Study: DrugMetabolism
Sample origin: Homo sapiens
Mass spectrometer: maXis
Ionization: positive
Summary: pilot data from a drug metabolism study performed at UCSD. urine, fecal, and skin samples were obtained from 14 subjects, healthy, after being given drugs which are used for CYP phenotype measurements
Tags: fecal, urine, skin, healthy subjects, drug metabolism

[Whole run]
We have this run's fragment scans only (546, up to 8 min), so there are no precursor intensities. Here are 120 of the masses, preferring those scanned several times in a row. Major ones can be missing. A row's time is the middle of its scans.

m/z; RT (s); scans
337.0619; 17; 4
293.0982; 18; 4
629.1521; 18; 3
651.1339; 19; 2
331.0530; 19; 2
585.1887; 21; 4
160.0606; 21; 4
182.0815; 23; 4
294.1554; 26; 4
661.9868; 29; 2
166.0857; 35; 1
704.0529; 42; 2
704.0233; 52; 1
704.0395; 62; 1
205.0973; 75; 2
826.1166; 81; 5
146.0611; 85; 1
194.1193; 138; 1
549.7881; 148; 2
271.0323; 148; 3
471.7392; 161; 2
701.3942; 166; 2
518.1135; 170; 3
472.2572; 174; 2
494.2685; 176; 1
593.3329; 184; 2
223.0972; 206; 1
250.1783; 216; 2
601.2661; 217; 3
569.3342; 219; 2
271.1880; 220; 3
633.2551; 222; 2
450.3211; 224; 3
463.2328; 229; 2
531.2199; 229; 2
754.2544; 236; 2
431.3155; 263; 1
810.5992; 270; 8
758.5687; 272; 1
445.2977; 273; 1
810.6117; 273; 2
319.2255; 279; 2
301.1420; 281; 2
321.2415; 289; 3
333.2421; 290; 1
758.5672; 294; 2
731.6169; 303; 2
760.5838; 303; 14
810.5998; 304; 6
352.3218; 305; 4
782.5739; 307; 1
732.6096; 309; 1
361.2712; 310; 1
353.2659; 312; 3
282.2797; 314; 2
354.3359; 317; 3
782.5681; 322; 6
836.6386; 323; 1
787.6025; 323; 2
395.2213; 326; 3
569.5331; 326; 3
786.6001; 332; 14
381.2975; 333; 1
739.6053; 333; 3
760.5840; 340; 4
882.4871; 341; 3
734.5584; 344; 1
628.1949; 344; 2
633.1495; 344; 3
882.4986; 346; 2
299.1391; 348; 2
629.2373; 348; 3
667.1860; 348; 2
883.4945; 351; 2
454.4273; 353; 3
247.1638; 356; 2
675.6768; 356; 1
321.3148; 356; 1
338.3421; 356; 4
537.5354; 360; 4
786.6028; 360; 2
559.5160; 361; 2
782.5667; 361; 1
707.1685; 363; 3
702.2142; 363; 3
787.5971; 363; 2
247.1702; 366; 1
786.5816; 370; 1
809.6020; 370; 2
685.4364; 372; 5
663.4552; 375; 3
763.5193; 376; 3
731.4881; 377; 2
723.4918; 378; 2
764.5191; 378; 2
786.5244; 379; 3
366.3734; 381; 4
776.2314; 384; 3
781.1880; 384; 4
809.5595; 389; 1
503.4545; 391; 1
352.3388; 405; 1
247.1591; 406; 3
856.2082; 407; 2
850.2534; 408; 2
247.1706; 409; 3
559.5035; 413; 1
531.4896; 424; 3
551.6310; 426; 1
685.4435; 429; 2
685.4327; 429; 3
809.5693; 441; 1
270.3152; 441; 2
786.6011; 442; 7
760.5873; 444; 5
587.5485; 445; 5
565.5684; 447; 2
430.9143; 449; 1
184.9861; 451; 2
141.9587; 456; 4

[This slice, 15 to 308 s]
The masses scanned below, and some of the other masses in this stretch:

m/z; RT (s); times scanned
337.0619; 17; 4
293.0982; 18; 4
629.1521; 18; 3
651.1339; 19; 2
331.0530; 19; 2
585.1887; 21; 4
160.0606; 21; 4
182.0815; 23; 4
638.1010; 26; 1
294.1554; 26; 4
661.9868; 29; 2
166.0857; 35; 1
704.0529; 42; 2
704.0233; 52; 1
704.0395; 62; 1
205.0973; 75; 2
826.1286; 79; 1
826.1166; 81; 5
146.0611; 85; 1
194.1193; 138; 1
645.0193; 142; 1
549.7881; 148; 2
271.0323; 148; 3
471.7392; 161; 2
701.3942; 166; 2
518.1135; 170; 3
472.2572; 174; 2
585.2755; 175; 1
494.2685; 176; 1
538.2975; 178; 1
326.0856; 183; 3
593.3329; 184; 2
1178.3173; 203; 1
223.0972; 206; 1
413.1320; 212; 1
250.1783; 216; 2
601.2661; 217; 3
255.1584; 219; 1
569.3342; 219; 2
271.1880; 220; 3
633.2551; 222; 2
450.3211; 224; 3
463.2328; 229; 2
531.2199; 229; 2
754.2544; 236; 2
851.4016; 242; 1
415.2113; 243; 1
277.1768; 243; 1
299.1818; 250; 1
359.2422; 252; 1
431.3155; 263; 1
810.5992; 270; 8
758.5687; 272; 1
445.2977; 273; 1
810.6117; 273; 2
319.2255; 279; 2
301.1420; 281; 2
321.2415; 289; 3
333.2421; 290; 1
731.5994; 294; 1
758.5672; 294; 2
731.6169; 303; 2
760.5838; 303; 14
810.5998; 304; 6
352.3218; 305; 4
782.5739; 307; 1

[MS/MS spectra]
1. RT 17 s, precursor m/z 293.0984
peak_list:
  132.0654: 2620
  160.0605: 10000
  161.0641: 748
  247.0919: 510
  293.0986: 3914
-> Level 2: EDTA | C10H16N2O8 | [M+H]+ | O=C(O)CN(CCN(CC(=O)O)CC(=O)O)CC(=O)O.
Assigned peaks: m/z 132.0654 C5H10NO3+; m/z 160.0605 C6H10NO4+; m/z 247.0919 C9H15N2O6+; m/z 293.0986 C10H17N2O8+ (precursor)

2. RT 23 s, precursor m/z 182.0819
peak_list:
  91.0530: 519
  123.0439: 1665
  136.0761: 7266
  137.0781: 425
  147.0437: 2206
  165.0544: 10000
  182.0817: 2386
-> Neutral formula C9H11NO3 ([M+H]+); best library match Tyrosine, SMILES NC(Cc1ccc(O)cc1)C(=O)O. (Organic acids and derivatives > Carboxylic acids and derivatives).
Assigned peaks: m/z 91.0530 C7H7+; m/z 123.0439 C7H7O2+; m/z 136.0761 C8H10NO+; m/z 147.0437 C9H7O2+; m/z 165.0544 C9H9O3+; m/z 182.0817 C9H12NO3+ (precursor)

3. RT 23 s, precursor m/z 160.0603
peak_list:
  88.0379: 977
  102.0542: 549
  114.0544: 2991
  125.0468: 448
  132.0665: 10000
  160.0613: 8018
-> Composition C6H10NO4+; not identified further. Estimated probability 0.96.
Assigned peaks: m/z 88.0379 C3H6NO2+; m/z 102.0542 C4H8NO2+; m/z 114.0544 C5H8NO2+; m/z 132.0665 C5H10NO3+; m/z 160.0613 C6H10NO4+ (precursor)

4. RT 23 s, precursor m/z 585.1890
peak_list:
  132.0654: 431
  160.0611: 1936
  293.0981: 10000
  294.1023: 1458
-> Comes out with scan 1, and the two masses fit one molecule, C10H16N2O8, as [M+H]+ there and [2M+H]+ here. That would make the ion C20H33N4O16+.
Assigned peaks: m/z 132.0654 C5H10NO3+; m/z 160.0611 C6H10NO4+

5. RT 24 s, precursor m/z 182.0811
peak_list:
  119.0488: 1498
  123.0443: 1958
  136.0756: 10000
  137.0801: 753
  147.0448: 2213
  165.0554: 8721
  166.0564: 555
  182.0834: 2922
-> C9H11NO3, seen as [M+H]+. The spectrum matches Tyrosine, c1cc(CC(N)C(=O)O)ccc1O (MSI level 2).
Assigned peaks: m/z 119.0488 C8H7O+; m/z 123.0443 C7H7O2+; m/z 136.0756 C8H10NO+; m/z 147.0448 C9H7O2+; m/z 165.0554 C9H9O3+

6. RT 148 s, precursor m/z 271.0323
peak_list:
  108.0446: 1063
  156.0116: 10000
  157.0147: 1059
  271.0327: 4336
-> sulfamethizole, C9H10N4O2S2, [M+H]+, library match (level 2). SMILES Cc1nnc(NS(=O)(=O)c2ccc(N)cc2)s1. Belongs to Benzenoids / Benzene and substituted derivatives.
Assigned peaks: m/z 108.0446 C6H6NO+; m/z 156.0116 C6H6NO2S+; m/z 271.0327 C9H11N4O2S2+ (precursor)

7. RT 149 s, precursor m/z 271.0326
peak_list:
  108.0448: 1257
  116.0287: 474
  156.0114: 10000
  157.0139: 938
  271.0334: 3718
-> sulfamethizole, C9H10N4O2S2, [M+H]+, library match (level 2). SMILES Cc1nnc(NS(=O)(=O)c2ccc(N)cc2)s1. Compound class: Benzenoids > Benzene and substituted derivatives.
Assigned peaks: m/z 108.0448 C6H6NO+; m/z 156.0114 C6H6NO2S+; m/z 271.0334 C9H11N4O2S2+ (precursor)

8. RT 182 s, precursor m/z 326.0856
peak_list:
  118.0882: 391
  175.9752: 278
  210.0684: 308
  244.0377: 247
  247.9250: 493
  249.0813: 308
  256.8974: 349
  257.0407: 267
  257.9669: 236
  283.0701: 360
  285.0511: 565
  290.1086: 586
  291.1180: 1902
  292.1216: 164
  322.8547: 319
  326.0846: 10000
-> Midazolam, Cc1ncc2n1-c1ccc(Cl)cc1C(c1ccccc1F)=NC2 or a close isomer (C18H13ClFN3, [M+H]+). Estimated probability 1.00. Likely class: Benzodiazepines.
Assigned peaks: m/z 210.0684 C14H9FN+; m/z 249.0813 C16H10FN2+; m/z 290.1086 C18H13FN3+; m/z 326.0846 C18H14ClFN3+ (precursor)
Candidates for C18H13ClFN3 [M+H]+, with the chance of each: Midazolam, Cc1ncc2n1-c1ccc(Cl)cc1C(c1ccccc1F)=NC2 (47%); not listed (53%)

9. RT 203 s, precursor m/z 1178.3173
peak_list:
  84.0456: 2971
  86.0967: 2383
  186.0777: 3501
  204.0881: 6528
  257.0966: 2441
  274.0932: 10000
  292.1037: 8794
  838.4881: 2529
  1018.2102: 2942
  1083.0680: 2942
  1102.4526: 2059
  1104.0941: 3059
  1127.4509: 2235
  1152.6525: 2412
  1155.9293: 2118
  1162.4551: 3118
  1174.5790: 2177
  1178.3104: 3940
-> Small ions: 86.0967 C5H12N+, 84.0456 C4H6NO+. Often a marker: 86.0967 (leucine or isoleucine immonium), 84.0456 (glutamate or glutamine fragment); isomers are possible.

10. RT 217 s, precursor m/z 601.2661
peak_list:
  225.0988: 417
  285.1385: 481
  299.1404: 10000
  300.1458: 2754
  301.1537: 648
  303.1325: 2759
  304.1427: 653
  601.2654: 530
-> Composition C33H37N4O7+; not identified further. Estimated probability 0.95.
Assigned peaks: m/z 301.1537 C17H21N2O3+; m/z 303.1325 C16H19N2O4+; m/z 304.1427 C19H18N3O+; m/z 601.2654 C33H37N4O7+ (precursor)

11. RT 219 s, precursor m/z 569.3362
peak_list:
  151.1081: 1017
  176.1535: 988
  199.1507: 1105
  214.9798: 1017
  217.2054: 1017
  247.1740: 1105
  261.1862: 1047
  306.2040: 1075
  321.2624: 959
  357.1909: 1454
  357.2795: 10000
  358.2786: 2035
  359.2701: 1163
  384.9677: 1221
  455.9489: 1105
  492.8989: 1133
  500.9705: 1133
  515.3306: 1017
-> Tentative composition C30H49O10+. Estimated probability 0.50. Likely class: Steroids and steroid derivatives.
Assigned peaks: m/z 261.1862 C17H25O2+; m/z 321.2624 C17H37O5+; m/z 357.1909 C18H29O7+; m/z 357.2795 C24H37O2+; m/z 359.2701 C27H35+
Candidates for C30H48O10 [M+H]+, with the chance of each: CC(CCC(=O)O)C1CCC2C3C(O)CC4CC(OC5OC(C(=O)O)C(O)C(O)C5O)CCC4(C)C3CCC12C (5%); hyodeoxycholate 6-O-(beta-glucuronate), CC(CCC(=O)O)C1CCC2C3CC(OC4OC(C(=O)O)C(O)C(O)C4O)C4CC(O)CCC4(C)C3CCC12C (5%); not listed (90%)

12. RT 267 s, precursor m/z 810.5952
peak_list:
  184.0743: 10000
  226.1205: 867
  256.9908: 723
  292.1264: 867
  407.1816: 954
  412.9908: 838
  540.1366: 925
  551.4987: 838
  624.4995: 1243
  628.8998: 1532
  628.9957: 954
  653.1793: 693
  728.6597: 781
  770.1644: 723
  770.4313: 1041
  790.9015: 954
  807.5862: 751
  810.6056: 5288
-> PC 38:4, C46H84NO8P, [M+H]+; phosphatidylcholine by its class-specific fragments.
Assigned peaks: m/z 551.4987 C35H67O4+; m/z 624.4995 C33H71NO7P+; m/z 810.6056 C46H85NO8P+ (precursor)

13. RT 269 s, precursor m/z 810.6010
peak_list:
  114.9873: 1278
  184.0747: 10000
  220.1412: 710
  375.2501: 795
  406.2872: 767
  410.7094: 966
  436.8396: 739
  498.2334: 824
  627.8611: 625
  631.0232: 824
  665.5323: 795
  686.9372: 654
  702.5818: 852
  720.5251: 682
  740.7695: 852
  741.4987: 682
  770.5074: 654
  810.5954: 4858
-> Fragments are those of a phosphatidylcholine. Mass fits PC 38:4, C46H84NO8P, as [M+H]+.
Assigned peaks: m/z 184.0747 C12H10NO+; m/z 375.2501 C23H35O4+; m/z 720.5251 C42H75NO6P+; m/z 810.5954 C46H85NO8P+ (precursor)

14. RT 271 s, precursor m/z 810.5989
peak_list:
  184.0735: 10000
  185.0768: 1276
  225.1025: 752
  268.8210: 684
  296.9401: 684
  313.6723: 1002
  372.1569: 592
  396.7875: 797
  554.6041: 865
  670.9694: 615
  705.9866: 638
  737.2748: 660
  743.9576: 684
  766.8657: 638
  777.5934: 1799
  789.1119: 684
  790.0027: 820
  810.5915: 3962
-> Lipid: PC 38:4 (C46H84NO8P, [M+H]+).

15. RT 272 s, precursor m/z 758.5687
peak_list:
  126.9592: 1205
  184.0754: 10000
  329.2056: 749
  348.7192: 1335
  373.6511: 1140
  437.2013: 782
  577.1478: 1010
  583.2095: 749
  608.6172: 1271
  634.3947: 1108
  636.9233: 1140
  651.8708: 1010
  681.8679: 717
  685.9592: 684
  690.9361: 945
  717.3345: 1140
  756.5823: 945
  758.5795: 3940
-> [M+H]+ of PC 34:2, C42H80NO8P.

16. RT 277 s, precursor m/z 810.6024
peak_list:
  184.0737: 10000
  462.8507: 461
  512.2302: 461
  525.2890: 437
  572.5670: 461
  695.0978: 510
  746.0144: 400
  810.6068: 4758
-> [M+H]+ of PC 38:4, C46H84NO8P (rule-based lipid annotation).

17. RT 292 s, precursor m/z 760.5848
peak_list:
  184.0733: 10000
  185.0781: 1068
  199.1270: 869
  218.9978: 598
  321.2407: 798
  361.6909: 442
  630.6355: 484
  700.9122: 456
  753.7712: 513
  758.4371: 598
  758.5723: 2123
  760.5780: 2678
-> phosphatidylcholine; PC 34:1; C42H82NO8P; [M+H]+.
Assigned peaks: m/z 321.2407 C20H33O3+

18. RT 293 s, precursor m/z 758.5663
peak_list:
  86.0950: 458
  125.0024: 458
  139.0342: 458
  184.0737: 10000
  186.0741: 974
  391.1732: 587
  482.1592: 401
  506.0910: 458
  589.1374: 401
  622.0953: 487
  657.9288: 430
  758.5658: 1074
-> Fragments are those of a phosphatidylcholine. Mass fits PC 34:2, C42H80NO8P, as [M+H]+.
Assigned peaks: m/z 86.0950 C5H12N+; m/z 186.0741 C8H12NO4+; m/z 758.5658 C42H81NO8P+ (precursor)

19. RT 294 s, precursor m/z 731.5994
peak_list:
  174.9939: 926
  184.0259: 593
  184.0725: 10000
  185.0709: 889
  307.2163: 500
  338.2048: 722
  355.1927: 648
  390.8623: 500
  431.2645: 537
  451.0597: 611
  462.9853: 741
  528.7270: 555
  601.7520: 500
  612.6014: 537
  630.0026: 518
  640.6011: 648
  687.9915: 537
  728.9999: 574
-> Tentative composition C41H84N2O6P+. Estimated probability 0.56.
Assigned peaks: m/z 184.0725 C5H15NO4P+

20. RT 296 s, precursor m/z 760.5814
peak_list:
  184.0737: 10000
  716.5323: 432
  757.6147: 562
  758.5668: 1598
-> Fragments are those of a phosphatidylcholine. Mass fits PC 34:1, C42H82NO8P, as [M+H]+.

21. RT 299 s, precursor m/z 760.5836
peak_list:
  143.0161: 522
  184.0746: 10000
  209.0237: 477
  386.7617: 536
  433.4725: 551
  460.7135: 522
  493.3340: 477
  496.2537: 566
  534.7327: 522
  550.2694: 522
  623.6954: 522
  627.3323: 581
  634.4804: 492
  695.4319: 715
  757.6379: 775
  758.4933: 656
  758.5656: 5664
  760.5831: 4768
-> [M+H]+ of PC 34:1, C42H82NO8P (rule-based lipid annotation).
Assigned peaks: m/z 433.4725 C31H61+; m/z 634.4804 C34H69NO7P+; m/z 760.5831 C42H83NO8P+ (precursor)

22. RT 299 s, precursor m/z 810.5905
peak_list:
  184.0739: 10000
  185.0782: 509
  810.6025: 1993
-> C46H85NO8P+; most likely C46H84NO8P as [M+H]+. No structure assigned. Estimated probability 0.96. Likely class: Glycerophospholipids.

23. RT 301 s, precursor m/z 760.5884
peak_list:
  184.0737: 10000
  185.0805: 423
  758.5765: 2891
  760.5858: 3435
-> Lipid: PC 34:1 (C42H82NO8P, [M+H]+). Only the total of carbons and double bonds is known.
Assigned peaks: m/z 185.0805 C9H13O4+; m/z 760.5858 C42H83NO8P+ (precursor)

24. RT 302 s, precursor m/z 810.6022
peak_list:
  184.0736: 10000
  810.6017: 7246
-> PC 38:4, C46H84NO8P, [M+H]+; phosphatidylcholine by its class-specific fragments. Sum composition; the individual chains are not resolved.

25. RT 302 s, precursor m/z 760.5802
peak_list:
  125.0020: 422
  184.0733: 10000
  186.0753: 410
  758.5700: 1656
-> PC 34:1, C42H82NO8P, [M+H]+; phosphatidylcholine by its class-specific fragments.

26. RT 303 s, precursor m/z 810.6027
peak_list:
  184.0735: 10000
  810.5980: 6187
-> [M+H]+ of PC 38:4, C46H84NO8P (rule-based lipid annotation).

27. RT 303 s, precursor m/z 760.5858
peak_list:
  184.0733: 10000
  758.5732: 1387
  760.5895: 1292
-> Level 3: PC 34:1 | C42H82NO8P | [M+H]+.

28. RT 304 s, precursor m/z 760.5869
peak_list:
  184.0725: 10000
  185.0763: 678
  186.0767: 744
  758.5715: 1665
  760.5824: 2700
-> [M+H]+ of PC 34:1, C42H82NO8P (rule-based lipid annotation).
Assigned peaks: m/z 184.0725 C5H15NO4P+; m/z 760.5824 C42H83NO8P+ (precursor)

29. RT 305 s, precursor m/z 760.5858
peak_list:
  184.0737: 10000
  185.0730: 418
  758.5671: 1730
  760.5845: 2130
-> Level 3: PC 34:1 | C42H82NO8P | [M+H]+.

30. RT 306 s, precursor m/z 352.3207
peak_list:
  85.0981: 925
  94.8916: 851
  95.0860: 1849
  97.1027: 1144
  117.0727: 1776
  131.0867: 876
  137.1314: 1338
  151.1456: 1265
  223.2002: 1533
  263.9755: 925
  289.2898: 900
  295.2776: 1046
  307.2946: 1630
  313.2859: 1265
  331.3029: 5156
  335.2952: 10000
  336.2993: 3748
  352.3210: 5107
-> Composition C22H42NO2+; not identified further. Estimated probability 0.94.
Assigned peaks: m/z 95.0860 C7H11+; m/z 137.1314 C10H17+; m/z 289.2898 C21H37+; m/z 335.2952 C22H39O2+; m/z 352.3210 C22H42NO2+ (precursor)

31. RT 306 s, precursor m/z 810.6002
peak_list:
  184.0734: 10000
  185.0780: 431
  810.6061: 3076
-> phosphatidylcholine; PC 38:4; C46H84NO8P; [M+H]+. Only the total of carbons and double bonds is known.

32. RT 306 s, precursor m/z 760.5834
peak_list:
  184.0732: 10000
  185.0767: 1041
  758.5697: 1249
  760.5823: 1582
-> PC 34:1, C42H82NO8P, [M+H]+; phosphatidylcholine by its class-specific fragments.

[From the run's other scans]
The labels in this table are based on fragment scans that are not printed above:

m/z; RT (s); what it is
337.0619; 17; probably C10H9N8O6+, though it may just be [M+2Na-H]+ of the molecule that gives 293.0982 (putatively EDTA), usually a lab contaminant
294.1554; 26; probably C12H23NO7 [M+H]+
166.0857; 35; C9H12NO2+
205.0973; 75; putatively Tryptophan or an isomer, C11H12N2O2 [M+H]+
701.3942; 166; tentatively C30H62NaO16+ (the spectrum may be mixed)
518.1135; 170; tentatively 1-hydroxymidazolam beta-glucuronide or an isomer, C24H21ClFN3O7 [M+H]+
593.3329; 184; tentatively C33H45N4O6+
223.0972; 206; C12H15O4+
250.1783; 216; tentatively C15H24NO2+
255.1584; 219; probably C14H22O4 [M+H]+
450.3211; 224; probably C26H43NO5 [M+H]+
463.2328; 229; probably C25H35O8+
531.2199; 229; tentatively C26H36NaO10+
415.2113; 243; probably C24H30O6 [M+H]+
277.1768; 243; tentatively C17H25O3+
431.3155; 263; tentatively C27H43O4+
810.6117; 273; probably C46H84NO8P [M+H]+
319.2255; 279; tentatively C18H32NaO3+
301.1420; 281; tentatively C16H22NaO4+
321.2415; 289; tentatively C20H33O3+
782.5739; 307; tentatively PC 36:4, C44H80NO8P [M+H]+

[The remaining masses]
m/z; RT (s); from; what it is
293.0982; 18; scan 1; putatively EDTA, C10H16N2O8 [M+H]+, usually a lab contaminant
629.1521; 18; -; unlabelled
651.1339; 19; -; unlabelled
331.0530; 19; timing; probably [M+K]+ of the molecule that gives 293.0982 (putatively EDTA), usually a lab contaminant
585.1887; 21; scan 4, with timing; probably [2M+H]+ of the molecule that gives 293.0982 (putatively EDTA), usually a lab contaminant
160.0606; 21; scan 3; C6H10NO4+
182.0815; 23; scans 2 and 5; putatively Tyrosine, C9H11NO3 [M+H]+
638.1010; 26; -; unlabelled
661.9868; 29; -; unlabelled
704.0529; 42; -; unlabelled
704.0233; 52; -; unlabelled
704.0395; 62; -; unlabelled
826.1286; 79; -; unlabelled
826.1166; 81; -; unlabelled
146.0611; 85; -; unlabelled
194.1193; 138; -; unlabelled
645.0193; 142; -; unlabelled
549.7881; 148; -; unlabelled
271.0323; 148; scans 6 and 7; putatively sulfamethizole, C9H10N4O2S2 [M+H]+, often an added standard
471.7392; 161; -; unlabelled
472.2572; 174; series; likely an ethoxylated polymer, one of a series 44.026 Da apart in neutral mass
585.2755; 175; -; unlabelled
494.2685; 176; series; likely an ethoxylated polymer, one of a series 44.026 Da apart in neutral mass
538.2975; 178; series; likely an ethoxylated polymer, one of a series 44.026 Da apart in neutral mass
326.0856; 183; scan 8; Midazolam or an isomer, C18H13ClFN3 [M+H]+
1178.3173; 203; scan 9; unlabelled
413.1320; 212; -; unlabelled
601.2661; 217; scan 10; C33H37N4O7+
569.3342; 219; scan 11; tentatively C30H49O10+
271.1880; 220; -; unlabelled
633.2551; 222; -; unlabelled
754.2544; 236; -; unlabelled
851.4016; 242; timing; probably [2M+Na]+ of the molecule that gives 415.2113 (C24H30O6)
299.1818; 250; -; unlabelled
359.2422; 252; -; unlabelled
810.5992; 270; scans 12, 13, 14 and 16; PC 38:4, C46H84NO8P [M+H]+
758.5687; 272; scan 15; likely PC 34:2, C42H80NO8P [M+H]+
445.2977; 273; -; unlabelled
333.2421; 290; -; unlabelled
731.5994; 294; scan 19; tentatively C41H84N2O6P+
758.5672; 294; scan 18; PC 34:2, C42H80NO8P [M+H]+
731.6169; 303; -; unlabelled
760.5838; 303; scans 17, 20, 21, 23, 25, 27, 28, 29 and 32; PC 34:1, C42H82NO8P [M+H]+
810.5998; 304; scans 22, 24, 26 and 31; PC 38:4, C46H84NO8P [M+H]+
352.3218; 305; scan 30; C22H42NO2+

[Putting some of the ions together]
- At 18 s, 3 masses probably come from one molecule, putatively EDTA (C10H16N2O8), usually a lab contaminant: 293.0982 [M+H]+, 331.0530 [M+K]+ and 585.1887 [2M+H]+.
- At 243 s, 2 masses probably come from one molecule, C24H30O6: 415.2113 [M+H]+ and 851.4016 [2M+Na]+.